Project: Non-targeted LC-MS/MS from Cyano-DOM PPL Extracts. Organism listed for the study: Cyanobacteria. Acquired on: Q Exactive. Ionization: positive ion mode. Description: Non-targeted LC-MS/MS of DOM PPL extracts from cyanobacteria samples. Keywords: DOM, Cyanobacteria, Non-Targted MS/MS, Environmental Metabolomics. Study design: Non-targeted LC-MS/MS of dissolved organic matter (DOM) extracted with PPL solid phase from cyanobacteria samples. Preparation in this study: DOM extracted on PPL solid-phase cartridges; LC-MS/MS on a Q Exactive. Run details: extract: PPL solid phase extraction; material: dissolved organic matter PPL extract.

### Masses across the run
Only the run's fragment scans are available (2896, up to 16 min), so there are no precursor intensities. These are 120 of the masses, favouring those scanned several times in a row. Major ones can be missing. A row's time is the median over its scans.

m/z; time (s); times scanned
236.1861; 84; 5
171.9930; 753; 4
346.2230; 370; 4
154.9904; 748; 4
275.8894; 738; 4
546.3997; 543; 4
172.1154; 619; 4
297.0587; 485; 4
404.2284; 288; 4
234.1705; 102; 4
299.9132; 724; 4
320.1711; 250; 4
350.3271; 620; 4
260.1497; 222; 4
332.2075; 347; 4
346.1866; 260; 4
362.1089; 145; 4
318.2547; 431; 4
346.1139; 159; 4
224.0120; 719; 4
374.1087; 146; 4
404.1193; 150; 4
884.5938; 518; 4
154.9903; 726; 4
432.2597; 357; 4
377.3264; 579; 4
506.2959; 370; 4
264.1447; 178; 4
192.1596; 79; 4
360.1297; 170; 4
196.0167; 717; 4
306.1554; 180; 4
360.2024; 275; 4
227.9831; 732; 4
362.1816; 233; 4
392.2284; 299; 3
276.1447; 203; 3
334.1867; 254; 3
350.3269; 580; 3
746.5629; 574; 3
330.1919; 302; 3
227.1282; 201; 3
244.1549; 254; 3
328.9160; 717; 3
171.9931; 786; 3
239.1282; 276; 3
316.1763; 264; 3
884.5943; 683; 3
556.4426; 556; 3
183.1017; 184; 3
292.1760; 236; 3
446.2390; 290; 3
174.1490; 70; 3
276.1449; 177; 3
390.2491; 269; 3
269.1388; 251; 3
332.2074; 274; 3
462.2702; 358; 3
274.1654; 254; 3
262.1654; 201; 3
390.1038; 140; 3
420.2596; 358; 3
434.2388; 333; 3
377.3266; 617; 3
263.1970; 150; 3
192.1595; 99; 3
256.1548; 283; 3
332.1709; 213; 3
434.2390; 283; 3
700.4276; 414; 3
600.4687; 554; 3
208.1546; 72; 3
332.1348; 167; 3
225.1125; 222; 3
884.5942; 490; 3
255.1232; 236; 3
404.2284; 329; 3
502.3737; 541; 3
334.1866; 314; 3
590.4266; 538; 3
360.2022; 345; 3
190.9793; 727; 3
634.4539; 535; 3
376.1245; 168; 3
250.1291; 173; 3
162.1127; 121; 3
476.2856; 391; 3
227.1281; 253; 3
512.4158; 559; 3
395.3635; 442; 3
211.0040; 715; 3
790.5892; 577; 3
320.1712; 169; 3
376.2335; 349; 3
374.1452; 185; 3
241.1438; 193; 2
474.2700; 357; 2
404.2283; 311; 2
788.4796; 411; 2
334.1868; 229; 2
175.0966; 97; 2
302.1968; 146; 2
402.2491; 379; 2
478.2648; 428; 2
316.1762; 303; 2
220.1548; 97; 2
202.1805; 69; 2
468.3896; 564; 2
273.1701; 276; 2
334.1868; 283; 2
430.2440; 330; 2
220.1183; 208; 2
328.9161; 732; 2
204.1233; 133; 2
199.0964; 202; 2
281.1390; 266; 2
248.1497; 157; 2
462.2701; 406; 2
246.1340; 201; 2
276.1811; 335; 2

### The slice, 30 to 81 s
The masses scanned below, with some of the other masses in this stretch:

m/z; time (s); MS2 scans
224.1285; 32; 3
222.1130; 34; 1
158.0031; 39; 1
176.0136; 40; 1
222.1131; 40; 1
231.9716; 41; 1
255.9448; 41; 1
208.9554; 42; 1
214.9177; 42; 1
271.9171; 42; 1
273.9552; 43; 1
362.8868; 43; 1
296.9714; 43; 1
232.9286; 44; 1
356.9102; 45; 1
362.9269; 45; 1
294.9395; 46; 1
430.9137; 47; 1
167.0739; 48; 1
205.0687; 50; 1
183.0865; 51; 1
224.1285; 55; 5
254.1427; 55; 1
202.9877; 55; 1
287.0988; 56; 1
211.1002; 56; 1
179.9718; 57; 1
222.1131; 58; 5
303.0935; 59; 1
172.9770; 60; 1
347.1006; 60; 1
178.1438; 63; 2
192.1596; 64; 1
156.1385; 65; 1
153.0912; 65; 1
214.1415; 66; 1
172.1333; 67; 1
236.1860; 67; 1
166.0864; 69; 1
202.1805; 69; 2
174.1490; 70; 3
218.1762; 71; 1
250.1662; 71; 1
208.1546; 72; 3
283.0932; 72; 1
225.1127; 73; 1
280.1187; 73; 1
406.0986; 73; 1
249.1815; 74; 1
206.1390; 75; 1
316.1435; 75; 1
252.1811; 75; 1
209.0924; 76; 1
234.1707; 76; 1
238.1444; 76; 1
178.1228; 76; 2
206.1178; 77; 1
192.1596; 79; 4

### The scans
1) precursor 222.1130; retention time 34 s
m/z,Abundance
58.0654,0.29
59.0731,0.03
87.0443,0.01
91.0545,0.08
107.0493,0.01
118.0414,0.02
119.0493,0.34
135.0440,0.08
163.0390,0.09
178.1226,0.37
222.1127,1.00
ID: The ion is C12H16NO3+. (p = 1.00).
Structure candidates for C12H16NO3 [M]+, most likely first:
  C[N+](C)(C)CC(=O)c1ccc(C(=O)O)cc1 (in silico) (9%)
  C[N+](C)(C)C(C(=O)O)C(=O)c1ccccc1 (in silico) (7%)
  none of these (84%)
Peak formulas, by exact mass:
  58.0654 C3H8N+
  91.0545 C7H7+
  119.0493 C8H7O+
  135.0440 C8H7O2+ (C4H9NO lost)
  163.0390 C9H7O3+ (C3H9N lost)
  178.1226 C11H16NO+ (CO2 lost)
  222.1127 C12H16NO3+ precursor

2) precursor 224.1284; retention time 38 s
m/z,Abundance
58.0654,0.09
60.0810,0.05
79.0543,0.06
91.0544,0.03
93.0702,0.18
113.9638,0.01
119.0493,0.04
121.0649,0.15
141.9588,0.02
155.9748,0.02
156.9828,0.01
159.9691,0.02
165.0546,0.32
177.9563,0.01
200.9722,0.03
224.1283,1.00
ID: The ion is C12H18NO3+. (p = 1.00).
Peak formulas, by exact mass:
  58.0654 C3H8N+
  60.0810 C3H10N+
  79.0543 C6H7+
  91.0544 C7H7+
  93.0702 C7H9+
  119.0493 C8H7O+
  121.0649 C8H9O+
  165.0546 C9H9O3+ (C3H9N lost)
  224.1283 C12H18NO3+ precursor

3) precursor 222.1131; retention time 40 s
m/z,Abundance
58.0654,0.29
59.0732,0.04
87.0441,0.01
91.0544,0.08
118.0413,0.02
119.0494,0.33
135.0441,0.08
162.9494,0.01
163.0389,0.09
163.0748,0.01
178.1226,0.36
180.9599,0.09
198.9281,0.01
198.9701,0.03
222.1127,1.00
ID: The ion is C12H16NO3+. (p = 1.00).
Structure candidates for C12H16NO3 [M]+, most likely first:
  C[N+](C)(C)CC(=O)c1ccc(C(=O)O)cc1 (in silico) (9%)
  C[N+](C)(C)C(C(=O)O)C(=O)c1ccccc1 (in silico) (7%)
  none of these (84%)
Peak formulas, by exact mass:
  58.0654 C3H8N+
  91.0544 C7H7+
  119.0494 C8H7O+
  135.0441 C8H7O2+ (C4H9NO lost)
  163.0389 C9H7O3+ (C3H9N lost)
  178.1226 C11H16NO+ (CO2 lost)
  222.1127 C12H16NO3+ precursor

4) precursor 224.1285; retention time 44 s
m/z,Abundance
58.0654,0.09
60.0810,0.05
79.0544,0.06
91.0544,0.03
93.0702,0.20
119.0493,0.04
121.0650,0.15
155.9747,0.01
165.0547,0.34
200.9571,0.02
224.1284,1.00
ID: The ion is C12H18NO3+. (p = 1.00).
Structure candidates for C12H18NO3 [M]+, most likely first:
  tyrosine betaine, C[N+](C)(C)C(Cc1ccc(O)cc1)C(=O)O (10%)
  C[N+](C)(C)CC(OC(=O)O)c1ccccc1 (in silico) (5%)
  none of these (85%)
Peak formulas, by exact mass:
  58.0654 C3H8N+
  60.0810 C3H10N+
  79.0544 C6H7+
  91.0544 C7H7+
  93.0702 C7H9+
  119.0493 C8H7O+
  121.0650 C8H9O+
  165.0547 C9H9O3+ (C3H9N lost)
  224.1284 C12H18NO3+ precursor

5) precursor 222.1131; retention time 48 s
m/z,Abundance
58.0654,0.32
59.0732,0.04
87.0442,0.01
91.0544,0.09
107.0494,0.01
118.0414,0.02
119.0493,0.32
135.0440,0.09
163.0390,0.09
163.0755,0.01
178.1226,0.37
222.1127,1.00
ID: The ion is C12H16NO3+. (p = 1.00).
Structure candidates for C12H16NO3 [M]+, most likely first:
  C[N+](C)(C)CC(=O)c1ccc(C(=O)O)cc1 (in silico) (9%)
  C[N+](C)(C)C(C(=O)O)C(=O)c1ccccc1 (in silico) (7%)
  none of these (84%)
Peak formulas, by exact mass:
  58.0654 C3H8N+
  91.0544 C7H7+
  119.0493 C8H7O+
  135.0440 C8H7O2+ (C4H9NO lost)
  163.0390 C9H7O3+ (C3H9N lost)
  178.1226 C11H16NO+ (CO2 lost)
  222.1127 C12H16NO3+ precursor

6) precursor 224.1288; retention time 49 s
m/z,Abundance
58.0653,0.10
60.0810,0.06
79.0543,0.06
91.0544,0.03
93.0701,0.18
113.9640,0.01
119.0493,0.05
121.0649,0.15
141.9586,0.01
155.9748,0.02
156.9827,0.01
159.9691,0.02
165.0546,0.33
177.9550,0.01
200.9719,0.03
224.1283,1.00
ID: The ion is C12H18NO3+. (p = 1.00).
Structure candidates for C12H18NO3 [M]+, most likely first:
  tyrosine betaine, C[N+](C)(C)C(Cc1ccc(O)cc1)C(=O)O (10%)
  C[N+](C)(C)CC(OC(=O)O)c1ccccc1 (in silico) (5%)
  none of these (85%)
Peak formulas, by exact mass:
  58.0653 C3H8N+
  60.0810 C3H10N+
  79.0543 C6H7+
  91.0544 C7H7+
  93.0701 C7H9+
  119.0493 C8H7O+
  121.0649 C8H9O+
  165.0546 C9H9O3+ (C3H9N lost)
  224.1283 C12H18NO3+ precursor

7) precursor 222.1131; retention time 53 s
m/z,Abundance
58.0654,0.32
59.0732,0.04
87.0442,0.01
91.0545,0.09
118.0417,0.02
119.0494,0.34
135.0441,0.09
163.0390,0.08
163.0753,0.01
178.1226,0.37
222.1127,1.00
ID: The ion is C12H16NO3+. (p = 1.00).
Structure candidates for C12H16NO3 [M]+, most likely first:
  C[N+](C)(C)CC(=O)c1ccc(C(=O)O)cc1 (in silico) (9%)
  C[N+](C)(C)C(C(=O)O)C(=O)c1ccccc1 (in silico) (7%)
  none of these (84%)
Peak formulas, by exact mass:
  58.0654 C3H8N+
  91.0545 C7H7+
  119.0494 C8H7O+
  135.0441 C8H7O2+ (C4H9NO lost)
  163.0390 C9H7O3+ (C3H9N lost)
  178.1226 C11H16NO+ (CO2 lost)
  222.1127 C12H16NO3+ precursor

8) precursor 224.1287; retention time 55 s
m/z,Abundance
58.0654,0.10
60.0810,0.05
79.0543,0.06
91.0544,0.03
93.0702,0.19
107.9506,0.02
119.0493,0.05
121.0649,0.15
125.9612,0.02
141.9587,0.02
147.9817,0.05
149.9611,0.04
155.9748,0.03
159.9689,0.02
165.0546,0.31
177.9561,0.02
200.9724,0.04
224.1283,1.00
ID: The ion is C12H18NO3+. (p = 1.00).
Peak formulas, by exact mass:
  58.0654 C3H8N+
  60.0810 C3H10N+
  79.0543 C6H7+
  91.0544 C7H7+
  93.0702 C7H9+
  119.0493 C8H7O+
  121.0649 C8H9O+
  165.0546 C9H9O3+ (C3H9N lost)
  224.1283 C12H18NO3+ precursor

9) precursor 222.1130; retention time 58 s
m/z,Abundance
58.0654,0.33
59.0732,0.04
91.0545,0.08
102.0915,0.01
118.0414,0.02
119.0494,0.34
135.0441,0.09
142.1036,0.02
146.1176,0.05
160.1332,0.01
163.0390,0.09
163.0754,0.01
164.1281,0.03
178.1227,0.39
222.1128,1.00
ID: The ion is C12H16NO3+. (p = 1.00).
Structure candidates for C12H16NO3 [M]+, most likely first:
  C[N+](C)(C)CC(=O)c1ccc(C(=O)O)cc1 (in silico) (9%)
  C[N+](C)(C)C(C(=O)O)C(=O)c1ccccc1 (in silico) (7%)
  none of these (84%)
Peak formulas, by exact mass:
  58.0654 C3H8N+
  91.0545 C7H7+
  119.0494 C8H7O+
  135.0441 C8H7O2+ (C4H9NO lost)
  163.0390 C9H7O3+ (C3H9N lost)
  178.1227 C11H16NO+ (CO2 lost)
  222.1128 C12H16NO3+ precursor

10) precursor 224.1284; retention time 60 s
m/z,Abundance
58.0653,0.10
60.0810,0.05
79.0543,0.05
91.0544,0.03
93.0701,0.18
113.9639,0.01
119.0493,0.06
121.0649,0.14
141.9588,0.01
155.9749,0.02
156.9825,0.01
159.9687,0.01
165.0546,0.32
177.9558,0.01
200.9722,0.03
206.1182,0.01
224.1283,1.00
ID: The ion is C12H18NO3+. (p = 1.00).
Peak formulas, by exact mass:
  58.0653 C3H8N+
  60.0810 C3H10N+
  79.0543 C6H7+
  91.0544 C7H7+
  93.0701 C7H9+
  119.0493 C8H7O+
  121.0649 C8H9O+
  165.0546 C9H9O3+ (C3H9N lost)
  224.1283 C12H18NO3+ precursor

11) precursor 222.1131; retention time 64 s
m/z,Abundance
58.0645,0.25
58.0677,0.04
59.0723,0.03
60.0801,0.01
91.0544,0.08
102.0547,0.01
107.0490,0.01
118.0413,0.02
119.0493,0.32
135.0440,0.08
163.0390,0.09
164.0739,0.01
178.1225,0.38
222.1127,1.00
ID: The ion is C12H16NO3+. (p = 1.00).
Structure candidates for C12H16NO3 [M]+, most likely first:
  C[N+](C)(C)CC(=O)c1ccc(C(=O)O)cc1 (in silico) (9%)
  C[N+](C)(C)C(C(=O)O)C(=O)c1ccccc1 (in silico) (7%)
  none of these (84%)
Peak formulas, by exact mass:
  58.0645 C3H8N+
  91.0544 C7H7+
  119.0493 C8H7O+
  135.0440 C8H7O2+ (C4H9NO lost)
  163.0390 C9H7O3+ (C3H9N lost)
  178.1225 C11H16NO+ (CO2 lost)
  222.1127 C12H16NO3+ precursor

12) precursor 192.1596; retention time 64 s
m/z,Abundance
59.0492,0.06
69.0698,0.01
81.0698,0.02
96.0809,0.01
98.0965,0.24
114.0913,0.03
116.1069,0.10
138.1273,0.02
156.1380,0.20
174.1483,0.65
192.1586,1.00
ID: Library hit: Triisopropanolamine; C9H21NO3; [M+H]+; CC(O)CN(CC(C)O)CC(C)O.
Peak formulas, by exact mass:
  59.0492 C3H7O+
  81.0698 C6H9+
  96.0809 C6H10N+
  98.0965 C6H12N+
  114.0913 C6H12NO+
  116.1069 C6H14NO+ (C3H8O2 lost)
  138.1273 C9H16N+ (3 H2O lost)
  156.1380 C9H18NO+ (2 H2O lost)
  174.1483 C9H20NO2+ (H2O lost)
  192.1586 C9H22NO3+ precursor

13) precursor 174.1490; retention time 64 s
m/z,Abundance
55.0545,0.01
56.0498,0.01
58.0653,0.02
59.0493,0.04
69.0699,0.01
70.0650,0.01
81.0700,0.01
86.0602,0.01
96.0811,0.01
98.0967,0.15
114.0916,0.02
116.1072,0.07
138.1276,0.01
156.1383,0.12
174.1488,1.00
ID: The ion is C9H20NO2+. (p = 1.00).
Peak formulas, by exact mass:
  55.0545 C4H7+
  58.0653 C3H8N+
  59.0493 C3H7O+
  69.0699 C5H9+
  70.0650 C4H8N+
  81.0700 C6H9+
  86.0602 C4H8NO+ (C5H12O lost)
  96.0811 C6H10N+
  98.0967 C6H12N+ (C3H8O2 lost)
  114.0916 C6H12NO+ (C3H8O lost)
  116.1072 C6H14NO+ (C3H6O lost)
  138.1276 C9H16N+ (2 H2O lost)
  156.1383 C9H18NO+ (H2O lost)
  174.1488 C9H20NO2+ precursor

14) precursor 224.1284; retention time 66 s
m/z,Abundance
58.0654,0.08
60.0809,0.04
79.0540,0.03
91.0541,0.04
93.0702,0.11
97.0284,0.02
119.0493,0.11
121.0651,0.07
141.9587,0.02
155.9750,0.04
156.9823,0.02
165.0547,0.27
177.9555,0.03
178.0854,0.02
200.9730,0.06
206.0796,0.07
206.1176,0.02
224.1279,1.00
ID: The ion is C12H18NO3+. (p = 0.96).
Peak formulas, by exact mass:
  58.0654 C3H8N+
  60.0809 C3H10N+
  79.0540 C6H7+
  91.0541 C7H7+
  93.0702 C7H9+
  97.0284 C5H5O2+
  119.0493 C8H7O+
  121.0651 C8H9O+
  165.0547 C9H9O3+ (C3H9N lost)
  178.0854 C10H12NO2+ (C2H6O lost)
  206.1176 C12H16NO2+ (H2O lost)
  224.1279 C12H18NO3+ precursor

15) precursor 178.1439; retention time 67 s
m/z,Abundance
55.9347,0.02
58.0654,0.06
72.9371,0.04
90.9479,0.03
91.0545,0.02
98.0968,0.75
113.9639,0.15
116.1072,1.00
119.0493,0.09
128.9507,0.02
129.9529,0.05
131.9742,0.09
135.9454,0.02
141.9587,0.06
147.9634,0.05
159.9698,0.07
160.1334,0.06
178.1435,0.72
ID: The ion is C8H20NO3+. (p = 0.96). Class: Organooxygen compounds. Possibly formed in the source.
Peak formulas, by exact mass:
  58.0654 C3H8N+
  98.0968 C6H12N+
  116.1072 C6H14NO+ (C2H6O2 lost)
  160.1334 C8H18NO2+ (H2O lost)
  178.1435 C8H20NO3+ precursor

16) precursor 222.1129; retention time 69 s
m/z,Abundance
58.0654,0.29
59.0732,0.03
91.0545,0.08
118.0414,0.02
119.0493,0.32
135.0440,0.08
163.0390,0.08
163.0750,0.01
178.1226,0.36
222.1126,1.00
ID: The ion is C12H16NO3+. (p = 1.00).
Structure candidates for C12H16NO3 [M]+, most likely first:
  C[N+](C)(C)CC(=O)c1ccc(C(=O)O)cc1 (in silico) (9%)
  C[N+](C)(C)C(C(=O)O)C(=O)c1ccccc1 (in silico) (7%)
  none of these (84%)
Peak formulas, by exact mass:
  58.0654 C3H8N+
  91.0545 C7H7+
  119.0493 C8H7O+
  135.0440 C8H7O2+ (C4H9NO lost)
  163.0390 C9H7O3+ (C3H9N lost)
  178.1226 C11H16NO+ (CO2 lost)
  222.1126 C12H16NO3+ precursor

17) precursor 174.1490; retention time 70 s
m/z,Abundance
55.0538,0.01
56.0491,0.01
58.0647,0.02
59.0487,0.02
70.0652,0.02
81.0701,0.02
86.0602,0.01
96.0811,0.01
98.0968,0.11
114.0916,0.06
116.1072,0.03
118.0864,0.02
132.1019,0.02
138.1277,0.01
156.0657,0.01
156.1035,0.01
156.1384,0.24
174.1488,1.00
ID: The ion is C9H20NO2+. (p = 1.00).
Peak formulas, by exact mass:
  58.0647 C3H8N+
  59.0487 C3H7O+
  70.0652 C4H8N+
  81.0701 C6H9+
  96.0811 C6H10N+
  98.0968 C6H12N+ (C3H8O2 lost)
  114.0916 C6H12NO+ (C3H8O lost)
  116.1072 C6H14NO+ (C3H6O lost)
  118.0864 C5H12NO2+ (C4H8 lost)
  132.1019 C6H14NO2+ (C3H6 lost)
  138.1277 C9H16N+ (2 H2O lost)
  156.1384 C9H18NO+ (H2O lost)
  174.1488 C9H20NO2+ precursor

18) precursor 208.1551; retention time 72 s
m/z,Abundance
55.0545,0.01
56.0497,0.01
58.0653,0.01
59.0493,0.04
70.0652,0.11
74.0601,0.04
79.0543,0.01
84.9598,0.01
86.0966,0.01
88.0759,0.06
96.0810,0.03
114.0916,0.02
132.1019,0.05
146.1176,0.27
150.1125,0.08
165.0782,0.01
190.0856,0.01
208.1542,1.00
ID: The ion is C9H22NO4+. (p = 1.00).
Structure candidates for C9H22NO4 [M]+, most likely first:
  tris(2-hydroxyethyl)-(2-hydroxypropyl)azanium, CC(O)C[N+](CCO)(CCO)CCO (19%)
  none of these (81%)
Peak formulas, by exact mass:
  59.0493 C3H7O+
  70.0652 C4H8N+
  74.0601 C3H8NO+
  88.0759 C4H10NO+
  96.0810 C6H10N+
  114.0916 C6H12NO+
  132.1019 C6H14NO2+ (C3H8O2 lost)
  146.1176 C7H16NO2+ (C2H6O2 lost)
  150.1125 C6H16NO3+ (C3H6O lost)
  208.1542 C9H22NO4+ precursor

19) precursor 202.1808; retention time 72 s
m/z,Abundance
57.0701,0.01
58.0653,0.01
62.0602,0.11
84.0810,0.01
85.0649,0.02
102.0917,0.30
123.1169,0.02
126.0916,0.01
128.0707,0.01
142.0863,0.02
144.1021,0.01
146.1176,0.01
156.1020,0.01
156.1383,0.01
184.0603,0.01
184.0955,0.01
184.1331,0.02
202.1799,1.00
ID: [M+H]+, C11H23NO2, CC1(C)CC(O)CC(C)(C)N1CCO, 4-Hydroxy-1-(2-hydroxyethyl)-2,2,6,6-tetramethylpiperidine [level 2] No standard was run, so an isomer is possible.
Peak formulas, by exact mass:
  57.0701 C4H9+
  58.0653 C3H8N+
  62.0602 C2H8NO+
  84.0810 C5H10N+ tetrahydropyridinium (piperidine type)
  85.0649 C5H9O+
  102.0917 C5H12NO+
  123.1169 C9H15+
  146.1176 C7H16NO2+ (C4H8 lost)
  202.1799 C11H24NO2+ precursor

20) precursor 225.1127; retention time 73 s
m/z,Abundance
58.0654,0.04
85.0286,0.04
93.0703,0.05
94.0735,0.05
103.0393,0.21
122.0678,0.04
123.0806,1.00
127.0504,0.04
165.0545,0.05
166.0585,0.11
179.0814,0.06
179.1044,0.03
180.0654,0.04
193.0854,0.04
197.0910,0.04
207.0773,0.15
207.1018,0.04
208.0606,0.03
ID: The ion is C12H17O4+. (p = 0.94).
Peak formulas, by exact mass:
  85.0286 C4H5O2+
  93.0703 C7H9+
  103.0393 C4H7O3+
  165.0545 C9H9O3+ (C3H8O lost)
  207.1018 C12H15O3+ (H2O lost)

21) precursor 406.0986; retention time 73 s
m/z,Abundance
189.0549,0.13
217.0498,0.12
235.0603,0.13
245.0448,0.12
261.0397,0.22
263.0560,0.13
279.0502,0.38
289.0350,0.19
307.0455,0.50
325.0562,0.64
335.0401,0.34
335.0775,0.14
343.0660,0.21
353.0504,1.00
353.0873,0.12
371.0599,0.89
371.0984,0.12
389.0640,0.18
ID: C15H20NO12+; most likely C15H16O12 as [M+NH4]+. No structure assigned. (p = 0.98). Class: Carboxylic acids and derivatives.
Peak formulas, by exact mass:
  189.0549 C11H9O3+
  217.0498 C12H9O4+
  235.0603 C12H11O5+
  245.0448 C13H9O5+
  261.0397 C13H9O6+
  263.0560 C13H11O6+
  279.0502 C13H11O7+
  289.0350 C14H9O7+
  307.0455 C14H11O8+
  325.0562 C14H13O9+
  335.0401 C15H11O9+
  343.0660 C14H15O10+ (CH5NO2 lost)
  353.0504 C15H13O10+ (2 H2O + NH3 lost)
  371.0599 C15H15O11+ (H2O + NH3 lost)

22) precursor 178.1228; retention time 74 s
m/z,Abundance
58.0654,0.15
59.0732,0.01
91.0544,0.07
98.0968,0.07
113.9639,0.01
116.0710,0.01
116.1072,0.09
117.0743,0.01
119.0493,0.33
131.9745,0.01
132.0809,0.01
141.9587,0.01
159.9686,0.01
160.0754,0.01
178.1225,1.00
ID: The ion is C11H16NO+. (p = 1.00).
Structure candidates for C11H16NO [M]+, most likely first:
  (3-formylphenyl)methyl-trimethylazanium, C[N+](C)(C)Cc1cccc(C=O)c1 (9%)
  (2-formylphenyl)methyl-trimethylazanium, C[N+](C)(C)Cc1ccccc1C=O (9%)
  trimethyl(phenacyl)azanium, C[N+](C)(C)CC(=O)c1ccccc1 (9%)
  (4-formylphenyl)methyl-trimethylazanium, C[N+](C)(C)Cc1ccc(C=O)cc1 (4%)
  none of these (69%)
Peak formulas, by exact mass:
  58.0654 C3H8N+
  91.0544 C7H7+ (C4H9NO lost)
  98.0968 C6H12N+ (C5H4O lost)
  119.0493 C8H7O+ (C3H9N lost)
  178.1225 C11H16NO+ precursor

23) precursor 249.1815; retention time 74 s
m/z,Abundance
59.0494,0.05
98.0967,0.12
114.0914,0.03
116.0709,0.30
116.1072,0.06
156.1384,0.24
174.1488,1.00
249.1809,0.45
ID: C11H25N2O4+; most likely C11H24N2O4 as [M+H]+. No structure assigned. (p = 0.99).
Peak formulas, by exact mass:
  59.0494 C3H7O+
  98.0967 C6H12N+
  116.0709 C5H10NO2+
  116.1072 C6H14NO+
  156.1384 C9H18NO+ (C2H7NO3 lost)
  174.1488 C9H20NO2+ (C2H5NO2 lost)
  249.1809 C11H25N2O4+ precursor

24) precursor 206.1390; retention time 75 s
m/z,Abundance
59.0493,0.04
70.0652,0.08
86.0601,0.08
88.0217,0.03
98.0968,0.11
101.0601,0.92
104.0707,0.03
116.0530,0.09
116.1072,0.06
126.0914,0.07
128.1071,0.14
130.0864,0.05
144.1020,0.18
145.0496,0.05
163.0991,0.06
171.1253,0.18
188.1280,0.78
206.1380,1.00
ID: C9H20NO4+; most likely C9H19NO4 as [M+H]+. No structure assigned. (p = 0.94).
Peak formulas, by exact mass:
  70.0652 C4H8N+
  86.0601 C4H8NO+
  98.0968 C6H12N+
  101.0601 C5H9O2+
  116.1072 C6H14NO+ (C3H6O3 lost)
  126.0914 C7H12NO+
  128.1071 C7H14NO+ (C2H6O3 lost)
  130.0864 C6H12NO2+ (C3H8O2 lost)
  144.1020 C7H14NO2+ (C2H6O2 lost)
  188.1280 C9H18NO3+ (H2O lost)
  206.1380 C9H20NO4+ precursor

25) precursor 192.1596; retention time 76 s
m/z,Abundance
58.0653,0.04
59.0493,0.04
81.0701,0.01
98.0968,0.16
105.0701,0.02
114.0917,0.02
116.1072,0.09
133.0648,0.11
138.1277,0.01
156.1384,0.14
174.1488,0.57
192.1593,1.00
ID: Neutral formula C9H21NO3 ([M+H]+); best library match Triisopropanolamine, SMILES CC(O)CN(CC(C)O)CC(C)O. A positional isomer or stereoisomer could give the same spectrum.
Peak formulas, by exact mass:
  59.0493 C3H7O+
  81.0701 C6H9+
  98.0968 C6H12N+
  114.0917 C6H12NO+
  116.1072 C6H14NO+ (C3H8O2 lost)
  138.1277 C9H16N+ (3 H2O lost)
  156.1384 C9H18NO+ (2 H2O lost)
  174.1488 C9H20NO2+ (H2O lost)
  192.1593 C9H22NO3+ precursor

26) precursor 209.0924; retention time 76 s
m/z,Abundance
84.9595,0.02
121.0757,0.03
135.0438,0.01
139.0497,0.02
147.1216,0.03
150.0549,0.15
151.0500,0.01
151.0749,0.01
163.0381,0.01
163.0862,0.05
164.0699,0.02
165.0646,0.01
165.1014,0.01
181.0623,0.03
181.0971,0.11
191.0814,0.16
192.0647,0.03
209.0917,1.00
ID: C10H13N2O3+; most likely C10H12N2O3 as [M+H]+. No structure assigned. (p = 0.75).
Peak formulas, by exact mass:
  121.0757 C7H9N2+ (C3H4O3 lost)
  135.0438 C8H7O2+ (C2H6N2O lost)
  139.0497 C6H7N2O2+ (C4H6O lost)
  150.0549 C8H8NO2+ (C2H5NO lost)
  151.0500 C7H7N2O2+ (C3H6O lost)
  151.0749 C9H11O2+ (CH2N2O lost)
  163.0381 C9H7O3+ (CH6N2 lost)
  163.0862 C9H11N2O+ (CH2O2 lost)
  164.0699 C9H10NO2+ (CH3NO lost)
  165.1014 C9H13N2O+ (CO2 lost)
  181.0971 C9H13N2O2+ (CO lost)
  191.0814 C10H11N2O2+ (H2O lost)
  192.0647 C10H10NO3+ (NH3 lost)
  209.0917 C10H13N2O3+ precursor

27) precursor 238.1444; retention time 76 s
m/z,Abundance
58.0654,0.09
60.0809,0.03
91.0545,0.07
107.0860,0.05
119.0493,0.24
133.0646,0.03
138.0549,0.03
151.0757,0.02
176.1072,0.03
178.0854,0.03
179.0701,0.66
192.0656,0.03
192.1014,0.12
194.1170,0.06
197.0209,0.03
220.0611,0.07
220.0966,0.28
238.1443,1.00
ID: The ion is C13H20NO3+. (p = 1.00).
Peak formulas, by exact mass:
  58.0654 C3H8N+
  60.0809 C3H10N+
  91.0545 C7H7+
  107.0860 C8H11+
  119.0493 C8H7O+
  133.0646 C9H9O+
  138.0549 C7H8NO2+
  176.1072 C11H14NO+ (C2H6O2 lost)
  178.0854 C10H12NO2+ (C3H8O lost)
  179.0701 C10H11O3+ (C3H9N lost)
  192.1014 C11H14NO2+ (C2H6O lost)
  194.1170 C11H16NO2+ (C2H4O lost)
  238.1443 C13H20NO3+ precursor

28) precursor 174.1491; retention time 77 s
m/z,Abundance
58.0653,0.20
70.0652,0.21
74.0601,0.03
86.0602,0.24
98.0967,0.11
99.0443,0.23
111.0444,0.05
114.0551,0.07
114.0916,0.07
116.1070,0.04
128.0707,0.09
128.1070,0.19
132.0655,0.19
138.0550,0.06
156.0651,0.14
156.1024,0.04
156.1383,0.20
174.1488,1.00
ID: The ion is C9H20NO2+. Possibly formed in the source. (p = 1.00).
Peak formulas, by exact mass:
  58.0653 C3H8N+
  70.0652 C4H8N+
  74.0601 C3H8NO+
  86.0602 C4H8NO+ (C5H12O lost)
  98.0967 C6H12N+ (C3H8O2 lost)
  114.0916 C6H12NO+ (C3H8O lost)
  116.1070 C6H14NO+ (C3H6O lost)
  128.1070 C7H14NO+ (C2H6O lost)
  156.1383 C9H18NO+ (H2O lost)
  174.1488 C9H20NO2+ precursor

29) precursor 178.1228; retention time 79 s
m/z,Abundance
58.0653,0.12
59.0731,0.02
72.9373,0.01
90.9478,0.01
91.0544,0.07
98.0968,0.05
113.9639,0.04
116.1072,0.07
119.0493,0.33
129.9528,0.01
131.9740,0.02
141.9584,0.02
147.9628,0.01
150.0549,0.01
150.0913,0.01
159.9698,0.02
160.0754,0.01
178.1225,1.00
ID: The ion is C11H16NO+. (p = 1.00).
Structure candidates for C11H16NO [M]+, most likely first:
  (3-formylphenyl)methyl-trimethylazanium, C[N+](C)(C)Cc1cccc(C=O)c1 (8%)
  (2-formylphenyl)methyl-trimethylazanium, C[N+](C)(C)Cc1ccccc1C=O (8%)
  trimethyl(phenacyl)azanium, C[N+](C)(C)CC(=O)c1ccccc1 (8%)
  (4-formylphenyl)methyl-trimethylazanium, C[N+](C)(C)Cc1ccc(C=O)cc1 (4%)
  none of these (72%)
Peak formulas, by exact mass:
  58.0653 C3H8N+
  91.0544 C7H7+ (C4H9NO lost)
  98.0968 C6H12N+ (C5H4O lost)
  119.0493 C8H7O+ (C3H9N lost)
  178.1225 C11H16NO+ precursor

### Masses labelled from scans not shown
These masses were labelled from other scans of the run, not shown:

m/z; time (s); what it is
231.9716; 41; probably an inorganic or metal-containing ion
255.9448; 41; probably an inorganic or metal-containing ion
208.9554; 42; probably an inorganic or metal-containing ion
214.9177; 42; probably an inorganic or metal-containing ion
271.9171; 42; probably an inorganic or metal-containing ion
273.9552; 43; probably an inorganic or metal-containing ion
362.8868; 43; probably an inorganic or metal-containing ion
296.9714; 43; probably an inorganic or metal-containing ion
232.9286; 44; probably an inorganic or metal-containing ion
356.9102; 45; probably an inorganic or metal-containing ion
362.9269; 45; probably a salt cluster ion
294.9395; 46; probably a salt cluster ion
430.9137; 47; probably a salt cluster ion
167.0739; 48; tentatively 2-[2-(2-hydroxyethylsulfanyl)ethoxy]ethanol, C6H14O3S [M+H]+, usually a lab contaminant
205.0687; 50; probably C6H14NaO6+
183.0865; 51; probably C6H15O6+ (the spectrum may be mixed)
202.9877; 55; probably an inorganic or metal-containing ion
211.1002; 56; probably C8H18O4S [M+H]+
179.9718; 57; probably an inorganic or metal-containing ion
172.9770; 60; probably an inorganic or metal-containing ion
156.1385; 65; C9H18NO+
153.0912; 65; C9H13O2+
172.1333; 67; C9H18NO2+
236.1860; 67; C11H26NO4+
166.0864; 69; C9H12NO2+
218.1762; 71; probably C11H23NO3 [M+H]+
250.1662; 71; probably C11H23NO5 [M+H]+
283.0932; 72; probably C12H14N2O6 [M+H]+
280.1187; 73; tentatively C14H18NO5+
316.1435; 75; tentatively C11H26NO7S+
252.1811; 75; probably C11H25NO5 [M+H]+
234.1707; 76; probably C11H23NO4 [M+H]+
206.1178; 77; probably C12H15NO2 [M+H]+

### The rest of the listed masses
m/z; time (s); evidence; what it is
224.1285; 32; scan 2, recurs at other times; C12H18NO3+ (perhaps background, or a peak's tail)
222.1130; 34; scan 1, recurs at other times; C12H16NO3+ (perhaps background, or a peak's tail)
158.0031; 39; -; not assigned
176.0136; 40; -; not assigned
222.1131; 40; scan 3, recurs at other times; C12H16NO3+ (perhaps background, or a peak's tail)
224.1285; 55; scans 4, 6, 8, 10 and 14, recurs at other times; C12H18NO3+ (perhaps background, or a peak's tail)
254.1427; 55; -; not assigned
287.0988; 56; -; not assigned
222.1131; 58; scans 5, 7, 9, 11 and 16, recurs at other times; C12H16NO3+ (perhaps background, or a peak's tail)
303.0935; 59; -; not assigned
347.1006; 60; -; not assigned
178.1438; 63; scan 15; C8H20NO3+
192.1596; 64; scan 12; putatively Triisopropanolamine, C9H21NO3 [M+H]+, usually a lab contaminant
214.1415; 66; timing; probably [M+Na]+ of the molecule that gives 192.1596 (putatively Triisopropanolamine), usually a lab contaminant
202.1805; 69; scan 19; putatively 4-Hydroxy-1-(2-hydroxyethyl)-2,2,6,6-tetramethylpiperidine, C11H23NO2 [M+H]+, usually a lab contaminant
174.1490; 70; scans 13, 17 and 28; C9H20NO2+
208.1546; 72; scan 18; C9H22NO4+
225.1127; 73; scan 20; C12H17O4+
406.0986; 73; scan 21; probably C15H16O12 [M+NH4]+
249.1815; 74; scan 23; probably C11H24N2O4 [M+H]+
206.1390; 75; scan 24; probably C9H19NO4 [M+H]+
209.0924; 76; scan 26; probably C10H12N2O3 [M+H]+
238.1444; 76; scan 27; C13H20NO3+
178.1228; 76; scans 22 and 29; C11H16NO+
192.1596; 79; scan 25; putatively Triisopropanolamine, C9H21NO3 [M+H]+, usually a lab contaminant

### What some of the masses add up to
- At 64 s, 2 masses probably come from one molecule, putatively Triisopropanolamine (C9H21NO3), usually a lab contaminant: 192.1596 [M+H]+ and 214.1415 [M+Na]+.